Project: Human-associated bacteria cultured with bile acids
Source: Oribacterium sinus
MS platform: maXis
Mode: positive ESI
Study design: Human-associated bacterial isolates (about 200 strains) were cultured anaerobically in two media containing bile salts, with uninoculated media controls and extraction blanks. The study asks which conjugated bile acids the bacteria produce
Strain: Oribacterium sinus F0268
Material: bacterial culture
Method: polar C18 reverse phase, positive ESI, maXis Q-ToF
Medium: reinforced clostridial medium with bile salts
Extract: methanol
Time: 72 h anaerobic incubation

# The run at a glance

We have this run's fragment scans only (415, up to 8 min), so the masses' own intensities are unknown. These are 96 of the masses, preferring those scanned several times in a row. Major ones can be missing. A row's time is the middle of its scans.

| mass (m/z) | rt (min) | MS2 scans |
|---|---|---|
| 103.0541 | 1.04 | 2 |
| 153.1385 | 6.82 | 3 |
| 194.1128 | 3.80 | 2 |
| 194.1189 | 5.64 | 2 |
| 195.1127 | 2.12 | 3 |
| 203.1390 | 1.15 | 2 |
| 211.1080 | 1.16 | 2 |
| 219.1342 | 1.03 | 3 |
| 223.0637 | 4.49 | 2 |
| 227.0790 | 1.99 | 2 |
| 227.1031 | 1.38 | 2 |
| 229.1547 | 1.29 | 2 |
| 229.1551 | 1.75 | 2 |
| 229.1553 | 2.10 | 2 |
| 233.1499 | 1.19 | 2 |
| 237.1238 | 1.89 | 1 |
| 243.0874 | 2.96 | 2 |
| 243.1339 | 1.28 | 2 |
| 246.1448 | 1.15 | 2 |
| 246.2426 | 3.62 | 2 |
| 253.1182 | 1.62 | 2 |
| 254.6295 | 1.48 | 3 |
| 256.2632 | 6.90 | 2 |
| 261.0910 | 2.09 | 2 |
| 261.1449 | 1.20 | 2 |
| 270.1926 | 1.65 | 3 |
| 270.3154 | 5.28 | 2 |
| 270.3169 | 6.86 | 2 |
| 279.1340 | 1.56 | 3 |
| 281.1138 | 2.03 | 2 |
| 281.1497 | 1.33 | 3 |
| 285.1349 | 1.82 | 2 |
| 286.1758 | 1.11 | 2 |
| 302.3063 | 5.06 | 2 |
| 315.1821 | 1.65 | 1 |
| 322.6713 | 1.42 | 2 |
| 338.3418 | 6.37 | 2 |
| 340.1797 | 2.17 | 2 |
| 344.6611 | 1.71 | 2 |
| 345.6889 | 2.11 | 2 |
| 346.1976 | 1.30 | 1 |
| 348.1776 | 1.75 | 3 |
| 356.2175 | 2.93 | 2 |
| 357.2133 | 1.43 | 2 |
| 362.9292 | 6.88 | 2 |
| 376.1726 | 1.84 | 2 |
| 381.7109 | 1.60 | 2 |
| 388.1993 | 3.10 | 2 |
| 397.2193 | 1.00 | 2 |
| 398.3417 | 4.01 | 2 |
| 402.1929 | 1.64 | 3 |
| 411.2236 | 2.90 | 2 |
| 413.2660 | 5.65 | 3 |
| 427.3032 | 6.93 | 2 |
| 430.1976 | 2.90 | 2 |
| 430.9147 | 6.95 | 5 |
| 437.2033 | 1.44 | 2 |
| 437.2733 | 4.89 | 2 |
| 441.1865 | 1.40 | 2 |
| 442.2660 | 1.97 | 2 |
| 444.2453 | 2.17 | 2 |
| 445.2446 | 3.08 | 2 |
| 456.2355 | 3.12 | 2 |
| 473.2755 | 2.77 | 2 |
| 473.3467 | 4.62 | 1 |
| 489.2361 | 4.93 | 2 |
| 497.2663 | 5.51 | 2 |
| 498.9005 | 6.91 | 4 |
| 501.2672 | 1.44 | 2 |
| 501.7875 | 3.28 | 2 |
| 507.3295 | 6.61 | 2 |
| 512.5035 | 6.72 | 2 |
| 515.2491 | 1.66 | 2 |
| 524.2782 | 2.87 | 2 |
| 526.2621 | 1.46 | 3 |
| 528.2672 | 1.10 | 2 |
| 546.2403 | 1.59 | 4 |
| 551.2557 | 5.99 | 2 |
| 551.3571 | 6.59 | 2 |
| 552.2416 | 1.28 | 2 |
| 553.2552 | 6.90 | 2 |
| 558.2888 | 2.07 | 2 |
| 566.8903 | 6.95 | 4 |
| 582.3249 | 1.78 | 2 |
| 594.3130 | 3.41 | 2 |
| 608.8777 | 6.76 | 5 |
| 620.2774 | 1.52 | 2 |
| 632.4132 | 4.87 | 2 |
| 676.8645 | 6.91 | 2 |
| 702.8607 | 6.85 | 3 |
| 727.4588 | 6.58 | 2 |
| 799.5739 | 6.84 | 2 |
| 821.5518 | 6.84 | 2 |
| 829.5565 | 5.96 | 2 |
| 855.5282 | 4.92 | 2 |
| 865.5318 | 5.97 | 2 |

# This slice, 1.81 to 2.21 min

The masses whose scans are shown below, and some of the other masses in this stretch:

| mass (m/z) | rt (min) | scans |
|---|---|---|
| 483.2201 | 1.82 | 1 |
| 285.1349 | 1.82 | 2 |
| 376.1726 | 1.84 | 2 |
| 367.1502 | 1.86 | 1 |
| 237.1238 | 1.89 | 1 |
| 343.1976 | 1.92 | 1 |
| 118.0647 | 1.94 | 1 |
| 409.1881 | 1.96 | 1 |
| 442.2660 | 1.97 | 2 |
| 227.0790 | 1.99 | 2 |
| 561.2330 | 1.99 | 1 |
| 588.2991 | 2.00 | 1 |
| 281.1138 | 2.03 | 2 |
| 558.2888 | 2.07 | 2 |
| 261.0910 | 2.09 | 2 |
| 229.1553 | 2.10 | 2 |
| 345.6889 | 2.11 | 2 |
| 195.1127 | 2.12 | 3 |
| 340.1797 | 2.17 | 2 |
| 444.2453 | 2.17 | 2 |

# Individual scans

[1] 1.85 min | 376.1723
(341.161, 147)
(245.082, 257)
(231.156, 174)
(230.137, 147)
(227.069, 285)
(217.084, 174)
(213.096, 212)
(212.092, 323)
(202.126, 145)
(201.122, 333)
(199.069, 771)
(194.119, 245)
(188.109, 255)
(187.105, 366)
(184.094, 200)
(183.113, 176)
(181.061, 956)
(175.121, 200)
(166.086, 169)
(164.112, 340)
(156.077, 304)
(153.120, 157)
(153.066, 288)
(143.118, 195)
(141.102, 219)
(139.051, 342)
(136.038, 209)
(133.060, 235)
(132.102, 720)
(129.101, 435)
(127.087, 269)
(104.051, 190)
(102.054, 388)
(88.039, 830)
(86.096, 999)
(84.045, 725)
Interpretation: C15H26N3O8+; most likely C15H25N3O8 as [M+H]+. No structure assigned. Confidence 0.92.
Peak assignments: 245.082 = C14H13O4+; 227.069 = C12H9N3O2+•; 212.092 = C10H14NO4+ (loss of C5H12N2O4); 201.122 = C9H17N2O3+ (loss of C6H9NO5); 183.113 = C9H15N2O2+ (loss of C6H11NO6); 181.061 = C8H9N2O3+ (loss of C7H17NO5); 166.086 = C9H12NO2+; 156.077 = C6H10N3O2+; 153.066 = C7H9N2O2+; 143.118 = C7H15N2O+; 141.102 = C7H13N2O+; 139.051 = C6H7N2O2+; 132.102 = C6H14NO2+; 127.087 = C6H11N2O+; 102.054 = C4H8NO2+; 88.039 = C3H6NO2+; 86.096 = C5H12N+; 84.045 = C4H6NO+
Ranked candidates for C15H25N3O8 [M+H]+: Glu-Asp-Leu, CC(C)CC(NC(=O)C(CC(=O)O)NC(=O)C(N)CCC(=O)O)C(=O)O (0.17); Glu-Asp-Ile, CCC(C)C(NC(=O)C(CC(=O)O)NC(=O)C(N)CCC(=O)O)C(=O)O (0.08); none of these (0.75)

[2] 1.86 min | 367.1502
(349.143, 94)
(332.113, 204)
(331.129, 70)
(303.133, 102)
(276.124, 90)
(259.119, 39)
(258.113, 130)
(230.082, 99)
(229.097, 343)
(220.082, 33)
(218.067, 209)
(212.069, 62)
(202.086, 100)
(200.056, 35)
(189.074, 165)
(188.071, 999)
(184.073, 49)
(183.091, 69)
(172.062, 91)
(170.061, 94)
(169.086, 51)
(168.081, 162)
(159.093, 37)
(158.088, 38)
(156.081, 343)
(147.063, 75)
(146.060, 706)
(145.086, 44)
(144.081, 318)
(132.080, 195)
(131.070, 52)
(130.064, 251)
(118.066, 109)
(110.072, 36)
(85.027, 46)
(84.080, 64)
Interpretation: [M+H]+ of C17H22N2O7. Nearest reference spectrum 1-beta-D-Glucopyranosyl-L-tryptophan, NC(Cc1cn(C2OC(CO)C(O)C(O)C2O)c2ccccc12)C(=O)O; the fit is partial, so an isomer is as likely.
Peak assignments: 332.113 = C17H18NO6+ (loss of H2O + NH3); 303.133 = C16H19N2O4+ (loss of CH2O2 + H2O); 276.124 = C15H18NO4+ (loss of C2H5NO3); 258.113 = C15H16NO3+ (loss of C2H7NO4); 230.082 = C13H12NO3+ (loss of C4H11NO4); 229.097 = C13H13N2O2+ (loss of C4H10O5); 220.082 = C8H14NO6+ (loss of C9H9NO); 218.067 = C8H12NO6+ (loss of C9H11NO); 202.086 = C12H12NO2+ (loss of C5H11NO5); 188.071 = C11H10NO2+ (loss of C6H13NO5); 183.091 = C12H11N2+ (loss of C5H12O7); 168.081 = C12H10N+ (loss of C5H13NO7); 156.081 = C11H10N+; 146.060 = C9H8NO+; 144.081 = C10H10N+; 130.064 = C9H8N+; 118.066 = C8H8N+

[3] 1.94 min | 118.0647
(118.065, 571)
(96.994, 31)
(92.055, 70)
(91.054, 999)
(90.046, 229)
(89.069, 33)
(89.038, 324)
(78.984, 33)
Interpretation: The ion is C8H8N+. Confidence 1.00.
Peak assignments: 118.065 = C8H8N+ precursor; 91.054 = C7H7+ (loss of HCN); 90.046 = C7H6+•; 89.038 = C7H5+ (loss of CH3N)

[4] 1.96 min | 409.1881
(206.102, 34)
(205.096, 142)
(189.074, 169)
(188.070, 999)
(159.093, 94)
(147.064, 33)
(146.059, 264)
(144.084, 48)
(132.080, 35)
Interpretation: The ion is C22H25N4O4+. Confidence 0.99. Likely class: Indoles and derivatives.
Peak assignments: 205.096 = C11H13N2O2+; 188.070 = C11H10NO2+; 146.059 = C9H8NO+

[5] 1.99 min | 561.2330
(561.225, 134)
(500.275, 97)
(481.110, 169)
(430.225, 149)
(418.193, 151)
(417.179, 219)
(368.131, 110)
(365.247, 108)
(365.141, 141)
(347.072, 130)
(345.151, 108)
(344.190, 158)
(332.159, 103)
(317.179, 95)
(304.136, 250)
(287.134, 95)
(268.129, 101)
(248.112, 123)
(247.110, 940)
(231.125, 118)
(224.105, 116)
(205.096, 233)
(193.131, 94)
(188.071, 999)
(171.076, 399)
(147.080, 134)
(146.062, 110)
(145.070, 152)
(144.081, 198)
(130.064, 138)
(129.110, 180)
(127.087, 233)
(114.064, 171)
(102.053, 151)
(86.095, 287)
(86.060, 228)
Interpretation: [M+NH4]+ of C23H34N3O10P: phosphoramidon, CC(C)CC(NP(=O)(O)OC1OC(C)C(O)C(O)C1O)C(=O)NC(Cc1c[nH]c2ccccc12)C(=O)O, or an isomer much like it. Confidence 1.00. Likely class: Carboxylic acids and derivatives.
Peak assignments: 418.193 = C14H33N3O9P+ (loss of C9H5NO); 268.129 = C12H18N3O4+; 224.105 = C8H19NO4P+; 205.096 = C11H13N2O2+; 188.071 = C11H10NO2+; 171.076 = C7H11N2O3+; 144.081 = C10H10N+; 127.087 = C6H11N2O+; 86.060 = C4H8NO+

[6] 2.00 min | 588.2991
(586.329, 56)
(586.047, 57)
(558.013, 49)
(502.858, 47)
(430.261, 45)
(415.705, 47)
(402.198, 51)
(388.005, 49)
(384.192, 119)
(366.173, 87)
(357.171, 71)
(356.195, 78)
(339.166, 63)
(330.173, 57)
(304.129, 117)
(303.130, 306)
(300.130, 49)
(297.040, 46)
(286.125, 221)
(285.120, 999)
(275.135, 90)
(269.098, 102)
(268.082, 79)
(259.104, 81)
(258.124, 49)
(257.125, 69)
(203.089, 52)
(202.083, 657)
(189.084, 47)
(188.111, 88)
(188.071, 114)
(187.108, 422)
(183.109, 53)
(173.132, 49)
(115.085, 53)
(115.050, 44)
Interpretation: C24H42N7O10+; most likely C24H41N7O10 as [M+H]+. No structure assigned. Confidence 0.91. Likely class: Carboxylic acids and derivatives.
Peak assignments: 430.261 = C14H36N7O8+ (loss of C10H6O2); 402.198 = C16H28N5O7+ (loss of C8H14N2O3); 384.192 = C21H26N3O4+; 366.173 = C11H24N7O7+; 330.173 = C8H24N7O7+; 275.135 = C10H19N4O5+; 258.124 = C14H16N3O2+; 257.125 = C10H17N4O4+; 188.071 = C11H10NO2+; 187.108 = C8H15N2O3+; 183.109 = C4H15N4O4+; 173.132 = C13H17+; 115.050 = C4H7N2O2+

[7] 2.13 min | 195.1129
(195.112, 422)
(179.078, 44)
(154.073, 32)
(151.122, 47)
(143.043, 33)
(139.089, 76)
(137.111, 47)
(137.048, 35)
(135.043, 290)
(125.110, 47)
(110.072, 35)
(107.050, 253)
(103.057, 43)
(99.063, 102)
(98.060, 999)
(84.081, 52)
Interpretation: The ion is C10H15N2O2+. Confidence 1.00.
Peak assignments: 195.112 = C10H15N2O2+ precursor; 151.122 = C9H15N2+ (loss of CO2); 135.043 = C8H7O2+ (loss of C2H8N2); 107.050 = C7H7O+ (loss of C3H8N2O); 98.060 = C5H8NO+ (loss of C5H7NO); 84.081 = C5H10N+ (loss of C5H5NO2)

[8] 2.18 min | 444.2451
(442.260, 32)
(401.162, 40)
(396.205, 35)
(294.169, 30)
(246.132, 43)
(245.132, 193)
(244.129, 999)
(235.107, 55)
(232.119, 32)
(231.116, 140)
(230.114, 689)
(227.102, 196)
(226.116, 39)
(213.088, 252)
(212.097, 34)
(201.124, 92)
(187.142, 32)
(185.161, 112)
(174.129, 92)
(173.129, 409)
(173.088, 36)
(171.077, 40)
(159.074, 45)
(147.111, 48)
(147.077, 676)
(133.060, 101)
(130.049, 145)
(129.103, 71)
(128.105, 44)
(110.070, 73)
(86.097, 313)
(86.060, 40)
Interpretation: C19H34N5O7+; most likely C19H33N5O7 as [M+H]+. No structure assigned. Confidence 0.93.
Peak assignments: 244.129 = C10H18N3O4+; 235.107 = C12H15N2O3+; 230.114 = C9H16N3O4+; 227.102 = C10H15N2O4+; 213.088 = C9H13N2O4+; 201.124 = C9H17N2O3+; 173.129 = C8H17N2O2+; 147.077 = C5H11N2O3+; 133.060 = C4H9N2O3+; 129.103 = C6H13N2O+; 110.070 = C5H8N3+; 86.097 = C5H12N+

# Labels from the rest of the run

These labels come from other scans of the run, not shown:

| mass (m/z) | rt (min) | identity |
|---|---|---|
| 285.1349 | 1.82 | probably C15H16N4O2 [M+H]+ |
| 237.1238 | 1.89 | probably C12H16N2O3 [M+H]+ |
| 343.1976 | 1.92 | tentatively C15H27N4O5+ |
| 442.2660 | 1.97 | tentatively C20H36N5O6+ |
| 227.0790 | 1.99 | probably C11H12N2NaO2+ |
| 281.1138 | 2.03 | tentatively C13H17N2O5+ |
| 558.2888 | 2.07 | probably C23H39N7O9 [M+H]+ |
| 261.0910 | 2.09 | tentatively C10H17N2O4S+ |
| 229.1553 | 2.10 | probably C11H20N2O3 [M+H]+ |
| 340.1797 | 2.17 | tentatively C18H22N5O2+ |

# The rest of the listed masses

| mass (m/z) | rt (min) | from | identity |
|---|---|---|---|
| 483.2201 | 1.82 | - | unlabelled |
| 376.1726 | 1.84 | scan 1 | probably C15H25N3O8 [M+H]+ |
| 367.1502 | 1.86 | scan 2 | tentatively 1-beta-D-Glucopyranosyl-L-tryptophan or an isomer, C17H22N2O7 [M+H]+ |
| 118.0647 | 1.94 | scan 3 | C8H8N+ |
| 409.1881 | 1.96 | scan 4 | C22H25N4O4+ |
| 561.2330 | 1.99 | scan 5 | phosphoramidon or an isomer, C23H34N3O10P [M+NH4]+ |
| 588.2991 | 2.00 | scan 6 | probably C24H41N7O10 [M+H]+ |
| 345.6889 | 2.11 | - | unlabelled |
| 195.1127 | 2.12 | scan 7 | C10H15N2O2+ |
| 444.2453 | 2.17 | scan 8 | probably C19H33N5O7 [M+H]+ |